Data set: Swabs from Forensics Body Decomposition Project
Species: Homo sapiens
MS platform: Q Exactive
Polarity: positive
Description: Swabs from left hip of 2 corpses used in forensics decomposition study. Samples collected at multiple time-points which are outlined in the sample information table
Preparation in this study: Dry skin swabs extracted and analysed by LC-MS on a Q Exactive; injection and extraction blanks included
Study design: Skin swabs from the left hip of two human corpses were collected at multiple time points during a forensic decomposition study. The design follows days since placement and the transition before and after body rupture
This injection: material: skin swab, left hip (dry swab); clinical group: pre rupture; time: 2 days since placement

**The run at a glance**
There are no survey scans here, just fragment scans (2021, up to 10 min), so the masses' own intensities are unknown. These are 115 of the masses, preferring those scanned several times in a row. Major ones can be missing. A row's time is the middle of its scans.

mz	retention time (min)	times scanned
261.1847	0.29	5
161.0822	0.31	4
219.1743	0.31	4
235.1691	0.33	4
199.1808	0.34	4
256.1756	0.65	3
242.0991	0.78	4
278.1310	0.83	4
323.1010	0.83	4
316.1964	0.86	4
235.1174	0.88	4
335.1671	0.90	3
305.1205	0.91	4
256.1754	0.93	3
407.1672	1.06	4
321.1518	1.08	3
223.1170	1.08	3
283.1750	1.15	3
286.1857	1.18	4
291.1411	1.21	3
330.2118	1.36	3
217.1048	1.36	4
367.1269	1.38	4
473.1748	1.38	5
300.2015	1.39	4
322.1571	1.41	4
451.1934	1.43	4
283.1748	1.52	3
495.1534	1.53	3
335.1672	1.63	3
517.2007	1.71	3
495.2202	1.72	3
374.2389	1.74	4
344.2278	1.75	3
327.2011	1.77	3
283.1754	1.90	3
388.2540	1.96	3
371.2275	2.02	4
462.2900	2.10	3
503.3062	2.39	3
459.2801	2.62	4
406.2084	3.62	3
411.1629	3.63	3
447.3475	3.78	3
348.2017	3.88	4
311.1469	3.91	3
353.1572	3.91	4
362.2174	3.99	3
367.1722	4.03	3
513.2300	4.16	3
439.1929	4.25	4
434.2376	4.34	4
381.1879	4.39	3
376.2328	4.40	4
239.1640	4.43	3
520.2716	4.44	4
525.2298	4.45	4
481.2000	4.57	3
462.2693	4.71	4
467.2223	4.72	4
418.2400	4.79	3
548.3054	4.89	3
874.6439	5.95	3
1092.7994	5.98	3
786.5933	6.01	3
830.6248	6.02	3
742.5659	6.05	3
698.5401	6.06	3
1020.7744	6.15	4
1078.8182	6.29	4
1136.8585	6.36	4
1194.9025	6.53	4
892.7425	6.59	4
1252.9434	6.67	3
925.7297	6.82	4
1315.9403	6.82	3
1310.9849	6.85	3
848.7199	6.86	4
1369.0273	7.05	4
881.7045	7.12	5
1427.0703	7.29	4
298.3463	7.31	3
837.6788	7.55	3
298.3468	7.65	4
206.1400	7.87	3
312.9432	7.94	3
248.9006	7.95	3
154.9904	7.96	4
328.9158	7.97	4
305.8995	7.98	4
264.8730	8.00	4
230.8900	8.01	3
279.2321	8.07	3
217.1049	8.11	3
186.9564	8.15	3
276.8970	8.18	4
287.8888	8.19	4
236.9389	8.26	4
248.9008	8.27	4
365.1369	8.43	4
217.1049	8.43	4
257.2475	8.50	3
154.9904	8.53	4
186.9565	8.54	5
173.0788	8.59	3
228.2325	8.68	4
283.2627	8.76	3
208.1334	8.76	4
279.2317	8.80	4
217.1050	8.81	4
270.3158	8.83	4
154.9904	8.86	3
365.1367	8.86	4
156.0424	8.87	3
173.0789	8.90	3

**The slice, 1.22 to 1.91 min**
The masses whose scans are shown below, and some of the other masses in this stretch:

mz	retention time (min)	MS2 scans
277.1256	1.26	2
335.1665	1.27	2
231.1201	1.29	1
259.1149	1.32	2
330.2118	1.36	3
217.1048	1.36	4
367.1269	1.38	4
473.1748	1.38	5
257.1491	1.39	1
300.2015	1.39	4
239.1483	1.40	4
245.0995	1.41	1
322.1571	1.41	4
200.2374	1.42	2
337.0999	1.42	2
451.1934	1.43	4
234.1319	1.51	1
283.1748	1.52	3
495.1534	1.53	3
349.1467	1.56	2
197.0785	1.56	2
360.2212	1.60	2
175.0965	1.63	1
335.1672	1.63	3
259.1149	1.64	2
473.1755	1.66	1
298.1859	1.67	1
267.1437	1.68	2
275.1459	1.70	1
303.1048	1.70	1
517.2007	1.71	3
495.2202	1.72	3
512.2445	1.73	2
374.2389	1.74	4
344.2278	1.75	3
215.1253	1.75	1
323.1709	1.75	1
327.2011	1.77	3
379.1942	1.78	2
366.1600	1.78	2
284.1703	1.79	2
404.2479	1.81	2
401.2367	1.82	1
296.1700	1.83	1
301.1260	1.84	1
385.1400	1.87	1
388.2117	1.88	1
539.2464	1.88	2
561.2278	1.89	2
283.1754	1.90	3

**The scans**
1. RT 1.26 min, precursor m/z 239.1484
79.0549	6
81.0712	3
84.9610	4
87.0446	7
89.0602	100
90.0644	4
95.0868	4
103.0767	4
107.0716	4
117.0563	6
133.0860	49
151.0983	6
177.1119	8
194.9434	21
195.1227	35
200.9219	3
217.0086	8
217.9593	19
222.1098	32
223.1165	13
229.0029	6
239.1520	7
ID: Likely pentaethylene glycol, OCCOCCOCCOCCOCCO (C10H22O6, [M+H]+). (p = 0.85).
Chance of each structure for C10H22O6 [M+H]+:
pentaethylene glycol, OCCOCCOCCOCCOCCO, p=0.85
other, p=0.15
Annotated peaks:
239.1520 = precursor
195.1227 = C8H19O5+ (loss of C2H4O)
95.0868 = C7H11+
89.0602 = C4H9O2+ (piece *CCOCCO)
87.0446 = C4H7O2+
79.0549 = C6H7+

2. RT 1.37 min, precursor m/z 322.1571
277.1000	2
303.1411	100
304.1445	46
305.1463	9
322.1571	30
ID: Tentative composition C19H20N3O2+.

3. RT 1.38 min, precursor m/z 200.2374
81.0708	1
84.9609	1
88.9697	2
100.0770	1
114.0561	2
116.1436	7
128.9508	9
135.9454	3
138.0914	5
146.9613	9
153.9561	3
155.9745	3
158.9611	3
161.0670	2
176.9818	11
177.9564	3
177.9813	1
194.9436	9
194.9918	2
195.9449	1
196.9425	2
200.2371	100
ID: Likely inorganic or metal-containing ion. (p = 0.80)

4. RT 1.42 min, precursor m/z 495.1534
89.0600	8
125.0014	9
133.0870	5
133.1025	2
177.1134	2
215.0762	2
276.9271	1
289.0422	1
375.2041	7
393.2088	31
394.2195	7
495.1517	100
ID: Small ions: 89.0600 C4H9O2+. Commonly read as 89.0600 (polyethylene glycol unit), though other structures fit.

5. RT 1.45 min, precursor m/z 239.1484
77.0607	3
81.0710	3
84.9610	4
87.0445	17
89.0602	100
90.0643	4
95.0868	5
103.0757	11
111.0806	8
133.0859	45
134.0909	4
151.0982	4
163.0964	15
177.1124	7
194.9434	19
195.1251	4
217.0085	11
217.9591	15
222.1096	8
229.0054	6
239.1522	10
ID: Likely pentaethylene glycol, OCCOCCOCCOCCOCCO (C10H22O6, [M+H]+). (p = 0.74). Class: Organooxygen compounds.
Chance of each structure for C10H22O6 [M+H]+:
pentaethylene glycol, OCCOCCOCCOCCOCCO, p=0.74
other, p=0.26
Annotated peaks:
239.1522 = precursor
163.0964 = C7H15O4+ (piece *COCCOCCOCCO)
111.0806 = C7H11O+
103.0757 = C5H11O2+ (loss of C5H12O4)
95.0868 = C7H11+
89.0602 = C4H9O2+ (piece *CCOCCO)
87.0445 = C4H7O2+

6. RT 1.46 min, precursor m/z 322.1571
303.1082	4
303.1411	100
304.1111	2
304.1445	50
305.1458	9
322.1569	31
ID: Tentative composition C19H20N3O2+.

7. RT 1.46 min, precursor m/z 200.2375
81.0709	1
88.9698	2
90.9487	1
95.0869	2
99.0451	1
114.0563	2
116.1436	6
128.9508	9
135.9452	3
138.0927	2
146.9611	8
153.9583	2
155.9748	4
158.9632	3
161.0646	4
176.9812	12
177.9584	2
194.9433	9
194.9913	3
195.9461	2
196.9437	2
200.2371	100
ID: Likely inorganic or metal-containing ion. (p = 0.80)

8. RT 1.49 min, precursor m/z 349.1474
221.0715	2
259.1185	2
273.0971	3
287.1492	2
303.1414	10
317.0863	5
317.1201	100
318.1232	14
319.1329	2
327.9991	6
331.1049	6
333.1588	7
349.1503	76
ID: Tentative composition C13H26NaO9+. A better scan would help confirm this. (p = 0.68).
Annotated peaks:
349.1503 = precursor
317.1201 = C12H22NaO8+ (loss of CH4O)
303.1414 = C12H24NaO7+ (loss of CH2O2)

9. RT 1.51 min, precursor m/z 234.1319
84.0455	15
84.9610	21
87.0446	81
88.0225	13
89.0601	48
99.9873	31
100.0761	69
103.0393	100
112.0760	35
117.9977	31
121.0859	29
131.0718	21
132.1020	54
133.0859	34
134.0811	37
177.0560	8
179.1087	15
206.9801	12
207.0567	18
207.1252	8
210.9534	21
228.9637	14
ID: Small ions: 134.0811 C5H12NO3+, 121.0859 C5H13O3+.

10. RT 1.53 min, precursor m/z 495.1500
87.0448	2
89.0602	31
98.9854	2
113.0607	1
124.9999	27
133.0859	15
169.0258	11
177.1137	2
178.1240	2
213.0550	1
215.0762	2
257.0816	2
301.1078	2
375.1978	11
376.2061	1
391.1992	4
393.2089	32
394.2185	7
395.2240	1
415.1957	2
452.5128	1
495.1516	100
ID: Small ions: 89.0602 C4H9O2+, 87.0448 C4H7O2+. Commonly read as 89.0602 (polyethylene glycol unit), though other structures fit.

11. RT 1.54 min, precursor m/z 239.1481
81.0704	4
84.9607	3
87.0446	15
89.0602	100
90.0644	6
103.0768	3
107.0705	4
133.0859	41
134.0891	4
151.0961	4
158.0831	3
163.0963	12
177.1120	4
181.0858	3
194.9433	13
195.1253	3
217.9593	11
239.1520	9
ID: Likely pentaethylene glycol, OCCOCCOCCOCCOCCO (C10H22O6, [M+H]+). (p = 0.76). Class: Organooxygen compounds.
Chance of each structure for C10H22O6 [M+H]+:
pentaethylene glycol, OCCOCCOCCOCCOCCO, p=0.76
other, p=0.24
Annotated peaks:
239.1520 = precursor
163.0963 = C7H15O4+ (piece *COCCOCCOCCO)
89.0602 = C4H9O2+ (piece *CCOCCO)
87.0446 = C4H7O2+
81.0704 = C6H9+

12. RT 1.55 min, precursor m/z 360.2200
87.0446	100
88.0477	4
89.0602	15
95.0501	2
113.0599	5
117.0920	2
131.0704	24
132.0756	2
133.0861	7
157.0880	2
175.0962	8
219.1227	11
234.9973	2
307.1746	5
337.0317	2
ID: Ranked ion formulas (unconfirmed): C18H34NO4S+ 0.72. If right, neutral C18H33NO4S, [M+H]+. Assuming C18H34NO4S+: fragments: 307.1746 C18H27O2S+, 175.0962 C8H15O4+, 131.0704 C6H11O3+, 113.0599 C6H9O2+, 87.0446 C4H7O2+.

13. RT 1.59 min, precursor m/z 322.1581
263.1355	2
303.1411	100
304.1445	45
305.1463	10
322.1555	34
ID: Tentative composition C19H20N3O2+.

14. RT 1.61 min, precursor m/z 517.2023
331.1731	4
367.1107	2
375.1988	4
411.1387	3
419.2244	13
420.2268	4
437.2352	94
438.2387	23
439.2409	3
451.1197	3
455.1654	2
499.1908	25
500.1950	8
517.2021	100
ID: Ion C18H39NaO13P+, likely [M+Na]+ of C18H39O13P; structure open. (p = 0.89). Class: Organic phosphoric acids and derivatives.
Chance of each structure for C18H39O13P [M+Na]+:
O=P(O)(O)OCCOCCOCCOCCOCCOCCOCCOCCOCCO (in silico), p=0.16
other, p=0.84
Annotated peaks:
517.2021 = precursor
499.1908 = C18H37NaO12P+ (loss of H2O)
437.2352 = C18H38NaO10+ (loss of HPO3)
419.2244 = C18H36NaO9+ (loss of H3PO4)
375.1988 = C16H32NaO8+ (loss of C2H7O5P)

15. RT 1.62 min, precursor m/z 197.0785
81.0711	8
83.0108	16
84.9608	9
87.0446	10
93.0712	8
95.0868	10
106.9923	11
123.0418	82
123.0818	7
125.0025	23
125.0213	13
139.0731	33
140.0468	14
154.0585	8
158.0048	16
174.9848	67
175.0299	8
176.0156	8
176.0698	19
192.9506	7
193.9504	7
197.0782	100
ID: Ion C8H14NaO4+, likely [M+Na]+ of C8H14O4; structure open.

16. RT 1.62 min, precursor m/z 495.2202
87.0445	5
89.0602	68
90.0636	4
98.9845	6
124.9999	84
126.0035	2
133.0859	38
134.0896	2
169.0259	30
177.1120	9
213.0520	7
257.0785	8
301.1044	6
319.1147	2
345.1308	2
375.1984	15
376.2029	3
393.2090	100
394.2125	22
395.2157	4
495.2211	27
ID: Comes out with scan 14, and together they fit one molecule, C18H39O13P, as [M+Na]+ there and [M+H]+ here. The ion is then C18H40O13P+.
Chance of each structure for C18H39O13P [M+H]+:
O=P(O)(O)OCCOCCOCCOCCOCCOCCOCCOCCOCCO (in silico), p=0.19
tris[2-[2-(2-hydroxyethoxy)ethoxy]ethyl] phosphate, O=P(OCCOCCOCCO)(OCCOCCOCCO)OCCOCCOCCO, p=0.05
other, p=0.76
Annotated peaks:
495.2211 = precursor
301.1044 = C10H22O8P+ (loss of C8H18O5)
257.0785 = C8H18O7P+
213.0520 = C6H14O6P+
169.0259 = C4H10O5P+
124.9999 = C2H6O4P+
98.9845 = H4O4P+
89.0602 = C4H9O2+
87.0445 = C4H7O2+

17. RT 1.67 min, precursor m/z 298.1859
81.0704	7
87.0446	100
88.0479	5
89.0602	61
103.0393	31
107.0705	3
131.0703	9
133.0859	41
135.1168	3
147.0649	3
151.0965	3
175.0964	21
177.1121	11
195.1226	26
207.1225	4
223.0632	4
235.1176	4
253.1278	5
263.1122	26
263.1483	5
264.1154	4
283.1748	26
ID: Ion C12H28NO7+, likely [M+NH4]+ of C12H24O7; structure open. (p = 0.76).
Annotated peaks:
263.1483 = C12H23O6+ (loss of H2O + NH3)
253.1278 = C10H21O7+ (loss of C2H7N)
195.1226 = C8H19O5+ (loss of C4H9NO2)
131.0703 = C6H11O3+
103.0393 = C4H7O3+
89.0602 = C4H9O2+
87.0446 = C4H7O2+
81.0704 = C6H9+

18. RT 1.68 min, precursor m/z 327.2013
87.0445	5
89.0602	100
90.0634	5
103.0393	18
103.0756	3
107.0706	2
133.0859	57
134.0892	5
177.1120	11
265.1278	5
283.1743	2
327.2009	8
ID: Best structure, with high confidence: heptaethylene glycol, OCCOCCOCCOCCOCCOCCOCCO (C14H30O8, [M+H]+). (p = 0.96). Class: Organooxygen compounds.
Chance of each structure for C14H30O8 [M+H]+:
heptaethylene glycol, OCCOCCOCCOCCOCCOCCOCCO, p=0.96
other, p=0.04
Annotated peaks:
327.2009 = precursor
265.1278 = C11H21O7+
103.0393 = C4H7O3+
89.0602 = C4H9O2+ (piece *CCOCCO)
87.0445 = C4H7O2+

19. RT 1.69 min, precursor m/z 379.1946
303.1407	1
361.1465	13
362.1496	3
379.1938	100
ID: Composition C15H32NaO9+; not identified further. Another ion of the same compound would help confirm this.

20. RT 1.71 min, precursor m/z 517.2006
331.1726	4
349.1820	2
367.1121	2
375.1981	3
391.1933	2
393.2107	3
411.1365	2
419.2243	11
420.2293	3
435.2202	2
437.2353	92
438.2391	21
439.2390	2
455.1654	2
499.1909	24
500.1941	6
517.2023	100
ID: Ion C18H39NaO13P+, likely [M+Na]+ of C18H39O13P; structure open. (p = 0.89). Class: Organic phosphoric acids and derivatives.
Chance of each structure for C18H39O13P [M+Na]+:
O=P(O)(O)OCCOCCOCCOCCOCCOCCOCCOCCOCCO (in silico), p=0.16
other, p=0.84
Annotated peaks:
517.2023 = precursor
499.1909 = C18H37NaO12P+ (loss of H2O)
437.2353 = C18H38NaO10+ (loss of HPO3)
419.2243 = C18H36NaO9+ (loss of H3PO4)
331.1726 = C14H28NaO7+ (loss of C4H11O6P)

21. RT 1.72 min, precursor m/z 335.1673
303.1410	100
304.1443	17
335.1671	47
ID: Neutral losses: CH4O to 303.1410. Ranked ion formulas (unconfirmed): C19H27O3S+ 0.14.

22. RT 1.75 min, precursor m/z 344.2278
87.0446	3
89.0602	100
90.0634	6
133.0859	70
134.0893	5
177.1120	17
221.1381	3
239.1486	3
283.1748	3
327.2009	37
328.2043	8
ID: Comes out with scan 18, and together they fit one molecule, C14H30O8, as [M+H]+ there and [M+NH4]+ here. Likely heptaethylene glycol, OCCOCCOCCOCCOCCOCCOCCO (C14H30O8, [M+NH4]+). (p = 0.82). Class: Organooxygen compounds.
Chance of each structure for C14H30O8 [M+NH4]+:
heptaethylene glycol, OCCOCCOCCOCCOCCOCCOCCO, p=0.82
other, p=0.18
Annotated peaks:
327.2009 = C14H31O8+ (loss of NH3)
89.0602 = C4H9O2+ (piece *CCOCCO)

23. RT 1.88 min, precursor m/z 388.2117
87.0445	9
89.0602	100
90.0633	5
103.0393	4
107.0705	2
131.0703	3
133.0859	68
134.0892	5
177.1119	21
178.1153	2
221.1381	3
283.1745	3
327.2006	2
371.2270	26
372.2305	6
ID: Tentative composition C22H30NO5+. (p = 0.64).
Annotated peaks:
87.0445 = C4H7O2+

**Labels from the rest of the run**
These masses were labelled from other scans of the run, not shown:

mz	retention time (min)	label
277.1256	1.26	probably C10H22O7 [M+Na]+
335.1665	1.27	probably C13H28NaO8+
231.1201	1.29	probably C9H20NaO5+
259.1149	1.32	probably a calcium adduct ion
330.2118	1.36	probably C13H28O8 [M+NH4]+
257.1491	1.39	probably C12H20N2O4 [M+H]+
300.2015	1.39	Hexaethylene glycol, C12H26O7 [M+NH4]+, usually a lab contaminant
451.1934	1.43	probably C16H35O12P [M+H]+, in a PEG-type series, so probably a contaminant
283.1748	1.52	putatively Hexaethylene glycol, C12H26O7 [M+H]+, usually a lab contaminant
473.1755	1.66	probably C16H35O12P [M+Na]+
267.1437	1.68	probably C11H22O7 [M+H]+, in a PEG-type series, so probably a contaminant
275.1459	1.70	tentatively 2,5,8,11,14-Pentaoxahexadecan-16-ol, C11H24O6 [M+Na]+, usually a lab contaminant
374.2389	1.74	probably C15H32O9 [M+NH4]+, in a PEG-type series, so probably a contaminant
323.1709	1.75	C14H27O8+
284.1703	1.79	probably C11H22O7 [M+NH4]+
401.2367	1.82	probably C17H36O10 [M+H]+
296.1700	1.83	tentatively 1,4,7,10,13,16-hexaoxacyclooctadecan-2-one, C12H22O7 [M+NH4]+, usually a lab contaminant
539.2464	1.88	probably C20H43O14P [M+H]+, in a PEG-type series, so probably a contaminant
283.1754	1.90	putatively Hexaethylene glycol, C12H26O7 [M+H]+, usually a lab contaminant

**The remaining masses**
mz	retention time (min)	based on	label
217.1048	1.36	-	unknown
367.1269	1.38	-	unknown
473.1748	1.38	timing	probably [M+Na]+ of the molecule that gives 451.1934 (C16H35O12P), in a PEG-type series, so probably a contaminant
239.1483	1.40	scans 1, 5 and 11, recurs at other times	likely pentaethylene glycol, C10H22O6 [M+H]+, usually a lab contaminant (perhaps background, or a peak's tail)
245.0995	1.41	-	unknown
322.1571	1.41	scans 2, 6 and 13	tentatively C19H20N3O2+
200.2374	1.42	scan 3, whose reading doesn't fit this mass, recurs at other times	unknown (perhaps background, or a peak's tail)
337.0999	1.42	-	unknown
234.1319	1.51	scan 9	unknown
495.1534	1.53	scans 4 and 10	unknown
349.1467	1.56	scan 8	tentatively C13H26NaO9+
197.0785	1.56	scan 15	probably C8H14O4 [M+Na]+
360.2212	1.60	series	probably a PEG-type polymer or detergent, one of a series with steps of C2H4O
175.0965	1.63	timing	probably [M+H]+ of the molecule that gives 197.0785 (C8H14O4)
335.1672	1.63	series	probably a PEG-type polymer or detergent, one of a series with steps of C2H4O
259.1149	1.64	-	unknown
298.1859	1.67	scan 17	probably C12H24O7 [M+NH4]+
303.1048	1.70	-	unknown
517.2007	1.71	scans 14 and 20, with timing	probably [M+Na]+ of the molecule that gives 495.2202 (C18H39O13P), in a PEG-type series, so probably a contaminant
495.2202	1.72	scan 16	probably C18H39O13P [M+H]+, in a PEG-type series, so probably a contaminant
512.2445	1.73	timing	probably [M+NH4]+ of the molecule that gives 495.2202 (C18H39O13P), in a PEG-type series, so probably a contaminant
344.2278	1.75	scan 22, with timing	probably [M+NH4]+ of the molecule that gives 327.2011 (heptaethylene glycol), usually a lab contaminant
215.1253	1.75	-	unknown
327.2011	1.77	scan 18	heptaethylene glycol, C14H30O8 [M+H]+, usually a lab contaminant
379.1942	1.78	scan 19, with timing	probably [M+Na]+ of the molecule that gives 374.2389 (C15H32O9), in a PEG-type series, so probably a contaminant
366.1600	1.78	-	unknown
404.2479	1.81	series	probably a PEG-type polymer or detergent, one of a series with steps of C2H4O
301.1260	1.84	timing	probably [M+Na]+ of the molecule that gives 296.1700 (tentatively 1,4,7,10,13,16-hexaoxacyclooctadecan-2-one), usually a lab contaminant
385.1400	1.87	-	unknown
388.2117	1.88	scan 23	tentatively C22H30NO5+
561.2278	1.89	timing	probably [M+Na]+ of the molecule that gives 539.2464 (C20H43O14P), in a PEG-type series, so probably a contaminant

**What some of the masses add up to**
- At 1.43 min, 2 masses probably come from one molecule, C16H35O12P, in a PEG-type series, so probably a contaminant: 451.1934 [M+H]+ and 473.1748 [M+Na]+.
- At 1.56 min, 2 masses probably come from one molecule, C8H14O4: 197.0785 [M+Na]+ and 175.0965 [M+H]+.
- At 1.72 min, 3 masses probably come from one molecule, C18H39O13P, in a PEG-type series, so probably a contaminant: 495.2202 [M+H]+, 517.2007 [M+Na]+ and 512.2445 [M+NH4]+.
- At 1.74 min, 2 masses probably come from one molecule, C15H32O9, in a PEG-type series, so probably a contaminant: 374.2389 [M+NH4]+ and 379.1942 [M+Na]+.
- At 1.77 min, 2 masses probably come from one molecule, heptaethylene glycol (C14H30O8), usually a lab contaminant: 327.2011 [M+H]+ and 344.2278 [M+NH4]+.
- At 1.83 min, 2 masses probably come from one molecule, tentatively 1,4,7,10,13,16-hexaoxacyclooctadecan-2-one (C12H22O7), usually a lab contaminant: 296.1700 [M+NH4]+ and 301.1260 [M+Na]+.
- At 1.88 min, 2 masses probably come from one molecule, C20H43O14P, in a PEG-type series, so probably a contaminant: 539.2464 [M+H]+ and 561.2278 [M+Na]+.